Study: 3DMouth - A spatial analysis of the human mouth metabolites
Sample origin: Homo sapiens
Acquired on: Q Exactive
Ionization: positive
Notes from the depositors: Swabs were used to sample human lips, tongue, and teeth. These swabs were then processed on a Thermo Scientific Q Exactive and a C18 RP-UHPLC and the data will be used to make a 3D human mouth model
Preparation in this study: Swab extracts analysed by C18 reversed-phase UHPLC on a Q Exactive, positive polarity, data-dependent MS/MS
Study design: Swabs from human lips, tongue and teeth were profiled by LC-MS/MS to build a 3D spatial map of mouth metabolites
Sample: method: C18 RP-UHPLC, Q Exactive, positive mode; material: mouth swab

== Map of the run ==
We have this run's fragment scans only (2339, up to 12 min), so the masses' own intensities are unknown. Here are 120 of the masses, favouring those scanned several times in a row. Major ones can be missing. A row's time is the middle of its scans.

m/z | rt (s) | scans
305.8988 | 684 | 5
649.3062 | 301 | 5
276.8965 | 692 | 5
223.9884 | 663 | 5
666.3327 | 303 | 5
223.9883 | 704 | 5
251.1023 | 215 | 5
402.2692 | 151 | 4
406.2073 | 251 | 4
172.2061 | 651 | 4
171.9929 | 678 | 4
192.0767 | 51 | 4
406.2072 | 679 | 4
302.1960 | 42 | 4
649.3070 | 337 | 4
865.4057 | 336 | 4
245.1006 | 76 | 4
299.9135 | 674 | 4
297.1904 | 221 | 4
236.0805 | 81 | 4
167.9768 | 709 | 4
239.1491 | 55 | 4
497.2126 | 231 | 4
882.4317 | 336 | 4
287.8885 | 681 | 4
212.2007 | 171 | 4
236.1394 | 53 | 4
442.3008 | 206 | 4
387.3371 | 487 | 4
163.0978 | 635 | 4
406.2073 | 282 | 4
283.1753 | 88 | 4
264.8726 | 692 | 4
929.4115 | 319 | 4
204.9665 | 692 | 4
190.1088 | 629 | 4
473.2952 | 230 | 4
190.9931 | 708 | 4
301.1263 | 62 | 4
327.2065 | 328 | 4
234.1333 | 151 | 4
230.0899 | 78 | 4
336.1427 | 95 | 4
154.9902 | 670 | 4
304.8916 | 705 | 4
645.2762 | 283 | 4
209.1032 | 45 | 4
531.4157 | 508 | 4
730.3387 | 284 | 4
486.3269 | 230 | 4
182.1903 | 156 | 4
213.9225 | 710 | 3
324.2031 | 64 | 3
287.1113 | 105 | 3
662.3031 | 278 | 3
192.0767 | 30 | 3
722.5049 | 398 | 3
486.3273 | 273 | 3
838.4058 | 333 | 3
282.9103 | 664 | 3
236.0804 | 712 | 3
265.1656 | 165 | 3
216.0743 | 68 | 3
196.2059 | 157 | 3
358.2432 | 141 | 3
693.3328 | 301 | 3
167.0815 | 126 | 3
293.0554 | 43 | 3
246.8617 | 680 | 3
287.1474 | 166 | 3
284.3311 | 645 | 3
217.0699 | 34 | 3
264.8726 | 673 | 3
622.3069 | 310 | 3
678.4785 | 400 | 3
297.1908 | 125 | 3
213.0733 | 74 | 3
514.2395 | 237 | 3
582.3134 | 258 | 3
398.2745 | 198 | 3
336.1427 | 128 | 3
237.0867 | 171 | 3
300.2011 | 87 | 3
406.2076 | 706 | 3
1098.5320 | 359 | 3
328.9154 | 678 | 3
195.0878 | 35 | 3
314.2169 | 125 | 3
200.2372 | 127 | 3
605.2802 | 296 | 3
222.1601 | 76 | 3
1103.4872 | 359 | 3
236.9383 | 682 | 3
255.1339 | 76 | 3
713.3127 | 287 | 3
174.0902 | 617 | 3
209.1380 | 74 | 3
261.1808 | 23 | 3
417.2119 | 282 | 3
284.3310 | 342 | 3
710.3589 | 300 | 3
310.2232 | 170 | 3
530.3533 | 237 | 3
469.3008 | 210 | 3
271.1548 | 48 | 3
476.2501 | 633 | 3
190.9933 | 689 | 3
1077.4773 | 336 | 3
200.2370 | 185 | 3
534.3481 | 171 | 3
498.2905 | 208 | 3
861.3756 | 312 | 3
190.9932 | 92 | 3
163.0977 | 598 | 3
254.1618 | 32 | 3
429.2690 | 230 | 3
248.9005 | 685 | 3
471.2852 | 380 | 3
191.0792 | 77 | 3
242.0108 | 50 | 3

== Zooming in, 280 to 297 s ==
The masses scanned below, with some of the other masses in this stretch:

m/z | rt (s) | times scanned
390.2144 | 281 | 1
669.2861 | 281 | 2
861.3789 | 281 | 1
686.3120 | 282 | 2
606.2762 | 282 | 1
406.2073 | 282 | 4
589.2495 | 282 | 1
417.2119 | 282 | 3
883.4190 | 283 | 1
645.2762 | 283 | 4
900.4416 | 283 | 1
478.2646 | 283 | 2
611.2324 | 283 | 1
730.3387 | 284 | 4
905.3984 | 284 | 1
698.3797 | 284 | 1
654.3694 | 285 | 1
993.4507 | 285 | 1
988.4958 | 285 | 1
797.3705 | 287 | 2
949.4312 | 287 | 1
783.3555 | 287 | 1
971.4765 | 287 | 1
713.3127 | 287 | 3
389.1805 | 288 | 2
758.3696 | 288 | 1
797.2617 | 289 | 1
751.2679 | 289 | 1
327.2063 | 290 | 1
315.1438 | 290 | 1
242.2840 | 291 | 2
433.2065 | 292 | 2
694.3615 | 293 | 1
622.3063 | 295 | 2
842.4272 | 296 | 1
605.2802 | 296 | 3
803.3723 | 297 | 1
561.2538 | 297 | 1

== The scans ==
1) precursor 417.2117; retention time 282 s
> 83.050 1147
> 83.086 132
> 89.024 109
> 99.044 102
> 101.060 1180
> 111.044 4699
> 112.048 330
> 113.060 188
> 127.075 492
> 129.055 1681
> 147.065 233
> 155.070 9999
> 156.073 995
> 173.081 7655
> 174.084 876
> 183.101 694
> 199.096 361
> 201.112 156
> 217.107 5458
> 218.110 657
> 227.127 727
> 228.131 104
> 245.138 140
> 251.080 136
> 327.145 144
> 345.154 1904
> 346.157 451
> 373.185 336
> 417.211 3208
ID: Ion C20H33O9+, likely [M+H]+ of C20H32O9; structure open.
Peak assignments: 83.050 C5H7O+; 101.060 C5H9O2+; 111.044 C6H7O2+; 127.075 C7H11O2+; 129.055 C6H9O3+; 173.081 C8H13O4+; 183.101 C10H15O3+; 217.107 C10H17O5+; 227.127 C12H19O4+; 345.154 C16H25O8+; 417.211 C20H33O9+ (precursor)
Candidates for C20H32O9 [M+H]+, with the chance of each: O=C1CCCCC(=O)OCCOCCOC(=O)CCCCC(=O)OCCCCO1 (in silico): 0.12; CC1CCOC(=O)CCCCC(=O)OCCOCCOC(=O)CCCCC(=O)O1 (in silico): 0.03; not listed: 0.85

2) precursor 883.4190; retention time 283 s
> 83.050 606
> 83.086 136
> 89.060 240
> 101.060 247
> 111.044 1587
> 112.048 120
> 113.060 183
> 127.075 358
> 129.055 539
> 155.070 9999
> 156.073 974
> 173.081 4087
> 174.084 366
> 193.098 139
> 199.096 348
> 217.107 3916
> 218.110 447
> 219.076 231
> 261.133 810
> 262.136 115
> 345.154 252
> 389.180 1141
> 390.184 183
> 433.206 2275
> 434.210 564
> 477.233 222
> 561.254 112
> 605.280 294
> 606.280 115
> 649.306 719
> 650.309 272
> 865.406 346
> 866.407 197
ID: Tentative composition C40H67O21+.
Peak assignments: 83.050 C5H7O+; 111.044 C6H7O2+; 129.055 C6H9O3+; 173.081 C8H13O4+; 217.107 C10H17O5+; 261.133 C12H21O6+; 649.306 C30H49O15+

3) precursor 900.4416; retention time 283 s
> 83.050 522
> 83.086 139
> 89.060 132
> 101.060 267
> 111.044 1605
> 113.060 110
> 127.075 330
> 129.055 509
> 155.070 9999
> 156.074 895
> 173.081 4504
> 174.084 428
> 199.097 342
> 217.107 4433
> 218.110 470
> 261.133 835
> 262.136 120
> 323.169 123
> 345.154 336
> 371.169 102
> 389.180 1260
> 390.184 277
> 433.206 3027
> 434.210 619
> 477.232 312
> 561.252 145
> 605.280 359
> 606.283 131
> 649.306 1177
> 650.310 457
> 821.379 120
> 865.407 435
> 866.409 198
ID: Ion C40H70NO21+, likely [M+NH4]+ of C40H66O21; structure open.
Peak assignments: 83.050 C5H7O+; 111.044 C6H7O2+; 129.055 C6H9O3+; 173.081 C8H13O4+; 217.107 C10H17O5+; 261.133 C12H21O6+; 389.180 C18H29O9+; 649.306 C30H49O15+; 865.407 C40H65O20+

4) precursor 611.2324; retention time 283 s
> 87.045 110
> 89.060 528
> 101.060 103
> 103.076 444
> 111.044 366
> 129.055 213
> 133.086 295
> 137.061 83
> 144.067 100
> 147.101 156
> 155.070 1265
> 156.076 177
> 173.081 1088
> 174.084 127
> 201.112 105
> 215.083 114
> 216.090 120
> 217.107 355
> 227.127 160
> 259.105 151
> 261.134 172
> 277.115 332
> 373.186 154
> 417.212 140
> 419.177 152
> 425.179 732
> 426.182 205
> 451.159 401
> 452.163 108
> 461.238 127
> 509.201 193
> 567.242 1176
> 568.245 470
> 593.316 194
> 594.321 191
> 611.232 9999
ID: Mass differences fit CO2 to 567.242. Low-mass fragments fit 89.060 C4H9O2+, 87.045 C4H7O2+.

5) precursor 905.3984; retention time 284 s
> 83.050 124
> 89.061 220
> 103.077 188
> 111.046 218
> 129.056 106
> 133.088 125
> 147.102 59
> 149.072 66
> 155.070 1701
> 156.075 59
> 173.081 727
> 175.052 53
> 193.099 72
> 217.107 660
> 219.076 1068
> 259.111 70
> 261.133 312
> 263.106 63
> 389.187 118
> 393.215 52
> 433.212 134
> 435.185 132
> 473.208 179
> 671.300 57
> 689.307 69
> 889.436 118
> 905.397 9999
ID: Elutes with scan 3, and the two masses fit one molecule, C40H66O21, as [M+NH4]+ there and [M+Na]+ here. So this ion is probably C40H66NaO21+.
Peak assignments: 83.050 C5H7O+; 89.061 C4H9O2+; 103.077 C5H11O2+; 111.046 C6H7O2+; 129.056 C6H9O3+; 173.081 C8H13O4+; 905.397 C40H66NaO21+ (precursor)

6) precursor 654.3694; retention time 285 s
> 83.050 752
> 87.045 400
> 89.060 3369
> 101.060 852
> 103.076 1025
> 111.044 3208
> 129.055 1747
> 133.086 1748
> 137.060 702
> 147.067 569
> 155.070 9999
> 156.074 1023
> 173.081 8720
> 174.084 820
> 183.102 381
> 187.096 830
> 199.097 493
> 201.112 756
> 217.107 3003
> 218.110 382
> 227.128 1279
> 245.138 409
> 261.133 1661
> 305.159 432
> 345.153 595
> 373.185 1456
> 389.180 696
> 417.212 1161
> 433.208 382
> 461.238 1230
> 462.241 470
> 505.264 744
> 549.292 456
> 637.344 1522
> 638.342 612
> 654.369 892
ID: Tentative composition C30H56NO14+.
Peak assignments: 83.050 C5H7O+; 87.045 C4H7O2+; 89.060 C4H9O2+; 101.060 C5H9O2+; 103.076 C5H11O2+; 111.044 C6H7O2+; 129.055 C6H9O3+; 137.060 C8H9O2+; 147.067 C6H11O4+; 173.081 C8H13O4+; 187.096 C9H15O4+; 199.097 C10H15O4+; 201.112 C10H17O4+; 217.107 C10H17O5+; 227.128 C12H19O4+; 245.138 C12H21O5+; 261.133 C12H21O6+; 305.159 C14H25O7+; 345.153 C16H25O8+; 373.185 C18H29O8+; 389.180 C18H29O9+; 417.212 C20H33O9+; 461.238 C22H37O10+; 505.264 C24H41O11+; 549.292 C26H45O12+; 637.344 C30H53O14+; 638.342 C29H52NO14+; 654.369 C30H56NO14+ (precursor)

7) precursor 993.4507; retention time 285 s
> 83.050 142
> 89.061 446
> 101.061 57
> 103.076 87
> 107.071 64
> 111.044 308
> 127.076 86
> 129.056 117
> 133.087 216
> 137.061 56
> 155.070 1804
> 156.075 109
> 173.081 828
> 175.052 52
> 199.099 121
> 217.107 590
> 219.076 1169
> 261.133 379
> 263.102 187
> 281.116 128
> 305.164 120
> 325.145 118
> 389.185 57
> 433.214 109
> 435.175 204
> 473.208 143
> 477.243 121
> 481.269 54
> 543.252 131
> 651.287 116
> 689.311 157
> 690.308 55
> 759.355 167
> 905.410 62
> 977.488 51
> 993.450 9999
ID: Ion C44H74NaO23+, likely [M+Na]+ of C44H74O23; structure open. Another ion of the same compound would help confirm this.
Peak assignments: 83.050 C5H7O+; 89.061 C4H9O2+; 103.076 C5H11O2+; 111.044 C6H7O2+; 127.076 C7H11O2+; 129.056 C6H9O3+; 689.311 C25H53O21+; 759.355 C29H59O22+; 993.450 C44H74NaO23+ (precursor)

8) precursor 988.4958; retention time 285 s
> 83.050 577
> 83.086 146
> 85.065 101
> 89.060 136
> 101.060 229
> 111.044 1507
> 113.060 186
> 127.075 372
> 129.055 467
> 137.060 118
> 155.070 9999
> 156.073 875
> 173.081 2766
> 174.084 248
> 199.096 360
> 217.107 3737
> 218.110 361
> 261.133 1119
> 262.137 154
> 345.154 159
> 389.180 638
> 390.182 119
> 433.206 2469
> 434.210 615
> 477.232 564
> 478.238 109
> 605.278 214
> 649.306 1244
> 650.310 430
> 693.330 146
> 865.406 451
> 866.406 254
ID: Elutes with scan 7, and the two masses fit one molecule, C44H74O23, as [M+Na]+ there and [M+NH4]+ here. The ion is then C44H78NO23+.
Peak assignments: 83.050 C5H7O+; 111.044 C6H7O2+; 129.055 C6H9O3+; 173.081 C8H13O4+; 217.107 C10H17O5+; 261.133 C12H21O6+; 649.306 C30H49O15+

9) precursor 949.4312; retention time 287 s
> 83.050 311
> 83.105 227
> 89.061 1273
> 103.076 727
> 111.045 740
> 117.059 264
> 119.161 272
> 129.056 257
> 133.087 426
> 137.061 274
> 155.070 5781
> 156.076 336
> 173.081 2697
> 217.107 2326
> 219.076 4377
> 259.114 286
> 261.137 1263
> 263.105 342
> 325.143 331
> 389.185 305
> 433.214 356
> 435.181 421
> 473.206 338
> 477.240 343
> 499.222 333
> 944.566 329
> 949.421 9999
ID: Tentative composition C42H70NaO22+. Another ion of the same compound would help confirm this.
Peak assignments: 83.050 C5H7O+; 89.061 C4H9O2+; 103.076 C5H11O2+; 111.045 C6H7O2+; 129.056 C6H9O3+; 137.061 C8H9O2+; 219.076 C14H12NaO+; 949.421 C42H70NaO22+ (precursor)

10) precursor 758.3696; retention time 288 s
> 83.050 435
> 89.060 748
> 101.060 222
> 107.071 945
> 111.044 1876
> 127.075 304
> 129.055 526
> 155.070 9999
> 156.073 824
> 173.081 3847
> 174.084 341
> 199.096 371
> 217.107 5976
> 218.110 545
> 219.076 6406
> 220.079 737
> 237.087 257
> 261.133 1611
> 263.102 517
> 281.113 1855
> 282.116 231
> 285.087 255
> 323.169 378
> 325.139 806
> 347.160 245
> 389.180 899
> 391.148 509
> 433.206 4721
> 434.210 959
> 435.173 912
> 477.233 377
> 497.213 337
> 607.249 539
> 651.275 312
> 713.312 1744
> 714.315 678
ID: Mass differences fit C2H7N to 713.312. Low-mass fragments fit 107.071 C4H11O3+, 89.060 C4H9O2+.

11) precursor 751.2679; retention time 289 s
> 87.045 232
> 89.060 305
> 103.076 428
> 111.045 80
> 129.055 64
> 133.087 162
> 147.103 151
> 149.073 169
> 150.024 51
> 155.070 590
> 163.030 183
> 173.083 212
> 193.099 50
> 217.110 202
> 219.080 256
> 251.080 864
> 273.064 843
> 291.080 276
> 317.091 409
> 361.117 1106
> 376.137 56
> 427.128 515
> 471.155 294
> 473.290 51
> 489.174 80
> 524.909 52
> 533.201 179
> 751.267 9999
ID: Low-mass fragments fit 89.060 C4H9O2+, 87.045 C4H7O2+.

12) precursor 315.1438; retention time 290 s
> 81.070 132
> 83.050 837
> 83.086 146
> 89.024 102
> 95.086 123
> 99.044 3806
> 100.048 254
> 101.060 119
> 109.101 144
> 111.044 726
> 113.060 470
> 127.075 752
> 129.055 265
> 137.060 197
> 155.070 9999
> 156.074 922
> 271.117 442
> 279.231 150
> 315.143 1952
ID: Tentative formulas, best first: C15H23O7+, score 0.57. Top candidate: [M+H]+ of C15H22O7. If C15H23O7+: fragment formulas: 271.117 C13H19O6+, 127.075 C7H11O2+, 113.060 C6H9O2+, 111.044 C6H7O2+, 99.044 C5H7O2+, 83.050 C5H7O+.

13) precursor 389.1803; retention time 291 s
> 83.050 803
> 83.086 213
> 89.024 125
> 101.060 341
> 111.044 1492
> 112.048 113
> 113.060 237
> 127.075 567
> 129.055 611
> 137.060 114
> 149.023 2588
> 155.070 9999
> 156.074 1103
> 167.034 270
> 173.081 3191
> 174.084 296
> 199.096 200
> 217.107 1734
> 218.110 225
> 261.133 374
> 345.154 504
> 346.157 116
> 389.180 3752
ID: [M+H]+ of C18H28O9; best candidate, uncertain: 1,4,7,14,17-pentaoxacyclotricosane-8,13,18,23-tetrone, O=C1CCCCC(=O)OCCOC(=O)CCCCC(=O)OCCOCCO1.
Peak assignments: 83.050 C5H7O+; 111.044 C6H7O2+; 127.075 C7H11O2+; 129.055 C6H9O3+; 149.023 C8H5O3+; 173.081 C8H13O4+; 217.107 C10H17O5+; 345.154 C16H25O8+; 389.180 C18H29O9+ (precursor)
Candidates for C18H28O9 [M+H]+, with the chance of each: 1,4,7,14,17-pentaoxacyclotricosane-8,13,18,23-tetrone, O=C1CCCCC(=O)OCCOC(=O)CCCCC(=O)OCCOCCO1: 0.65; not listed: 0.35

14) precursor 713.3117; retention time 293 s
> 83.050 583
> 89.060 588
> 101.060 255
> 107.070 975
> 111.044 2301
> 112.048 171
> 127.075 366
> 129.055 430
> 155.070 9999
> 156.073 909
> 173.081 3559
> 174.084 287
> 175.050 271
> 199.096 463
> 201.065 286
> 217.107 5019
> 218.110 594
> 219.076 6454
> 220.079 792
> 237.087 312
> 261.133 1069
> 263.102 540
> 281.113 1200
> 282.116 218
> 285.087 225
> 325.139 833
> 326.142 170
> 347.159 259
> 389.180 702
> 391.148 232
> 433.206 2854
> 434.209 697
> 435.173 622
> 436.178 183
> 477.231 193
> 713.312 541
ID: Low-mass fragments fit 107.070 C4H11O3+, 89.060 C4H9O2+.

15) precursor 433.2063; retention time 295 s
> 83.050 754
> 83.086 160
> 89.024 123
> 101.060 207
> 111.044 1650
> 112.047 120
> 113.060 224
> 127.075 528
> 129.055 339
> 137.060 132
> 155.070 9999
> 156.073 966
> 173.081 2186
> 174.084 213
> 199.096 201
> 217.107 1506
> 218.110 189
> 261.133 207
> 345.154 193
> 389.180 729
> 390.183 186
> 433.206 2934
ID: [M+H]+ of C20H32O10; best candidate, uncertain: 1,4,7,14,17,20-hexaoxacyclohexacosane-8,13,21,26-tetrone, O=C1CCCCC(=O)OCCOCCOC(=O)CCCCC(=O)OCCOCCO1.
Peak assignments: 83.050 C5H7O+; 111.044 C6H7O2+; 127.075 C7H11O2+; 173.081 C8H13O4+; 217.107 C10H17O5+; 389.180 C18H29O9+; 433.206 C20H33O10+ (precursor)
Candidates for C20H32O10 [M+H]+, with the chance of each: 1,4,7,14,17,20-hexaoxacyclohexacosane-8,13,21,26-tetrone, O=C1CCCCC(=O)OCCOCCOC(=O)CCCCC(=O)OCCOCCO1: 0.67; not listed: 0.33

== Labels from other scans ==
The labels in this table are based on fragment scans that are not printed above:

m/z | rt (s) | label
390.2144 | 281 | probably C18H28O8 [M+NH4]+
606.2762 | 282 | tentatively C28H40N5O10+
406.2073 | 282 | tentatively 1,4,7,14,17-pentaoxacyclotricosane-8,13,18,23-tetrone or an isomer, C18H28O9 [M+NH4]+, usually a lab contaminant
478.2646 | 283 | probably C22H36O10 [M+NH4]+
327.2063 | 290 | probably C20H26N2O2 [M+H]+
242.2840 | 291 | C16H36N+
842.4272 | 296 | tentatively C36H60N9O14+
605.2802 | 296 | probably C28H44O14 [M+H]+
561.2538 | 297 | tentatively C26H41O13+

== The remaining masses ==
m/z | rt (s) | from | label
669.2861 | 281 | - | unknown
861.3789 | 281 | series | likely a PEG-type polymer or detergent, in a series 44.026 Da apart in neutral mass
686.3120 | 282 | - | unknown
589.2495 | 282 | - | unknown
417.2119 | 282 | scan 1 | probably C20H32O9 [M+H]+
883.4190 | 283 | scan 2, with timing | probably [M+H]+ of the molecule that gives 900.4416 (C40H66O21)
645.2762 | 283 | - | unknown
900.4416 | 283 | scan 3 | probably C40H66O21 [M+NH4]+
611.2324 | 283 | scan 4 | unknown
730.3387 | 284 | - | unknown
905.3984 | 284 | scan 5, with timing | probably [M+Na]+ of the molecule that gives 900.4416 (C40H66O21)
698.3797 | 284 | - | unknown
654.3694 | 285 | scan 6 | tentatively C30H56NO14+
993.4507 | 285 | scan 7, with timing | probably [M+Na]+ of the molecule that gives 988.4958 (C44H74O23)
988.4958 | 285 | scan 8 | probably C44H74O23 [M+NH4]+
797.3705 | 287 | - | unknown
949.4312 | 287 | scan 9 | tentatively C42H70NaO22+, in a PEG-type series, so probably a contaminant
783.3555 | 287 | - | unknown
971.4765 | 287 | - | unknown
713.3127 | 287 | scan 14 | unknown
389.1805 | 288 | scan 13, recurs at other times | tentatively 1,4,7,14,17-pentaoxacyclotricosane-8,13,18,23-tetrone, C18H28O9 [M+H]+, usually a lab contaminant (perhaps background, or a peak's tail)
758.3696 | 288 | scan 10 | unknown
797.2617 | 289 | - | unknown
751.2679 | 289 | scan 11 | unknown
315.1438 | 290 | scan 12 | unknown
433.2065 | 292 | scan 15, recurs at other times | tentatively 1,4,7,14,17,20-hexaoxacyclohexacosane-8,13,21,26-tetrone, C20H32O10 [M+H]+, usually a lab contaminant (perhaps background, or a peak's tail)
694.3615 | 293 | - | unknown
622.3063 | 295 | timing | probably [M+NH4]+ of the molecule that gives 605.2802 (C28H44O14)
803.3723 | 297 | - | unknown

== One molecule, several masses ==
- At 283 s, 3 masses probably come from one molecule, C40H66O21: 900.4416 [M+NH4]+, 883.4190 [M+H]+ and 905.3984 [M+Na]+.
- At 285 s, 2 masses probably come from one molecule, C44H74O23: 988.4958 [M+NH4]+ and 993.4507 [M+Na]+.
- At 296 s, 2 masses probably come from one molecule, C28H44O14: 605.2802 [M+H]+ and 622.3063 [M+NH4]+.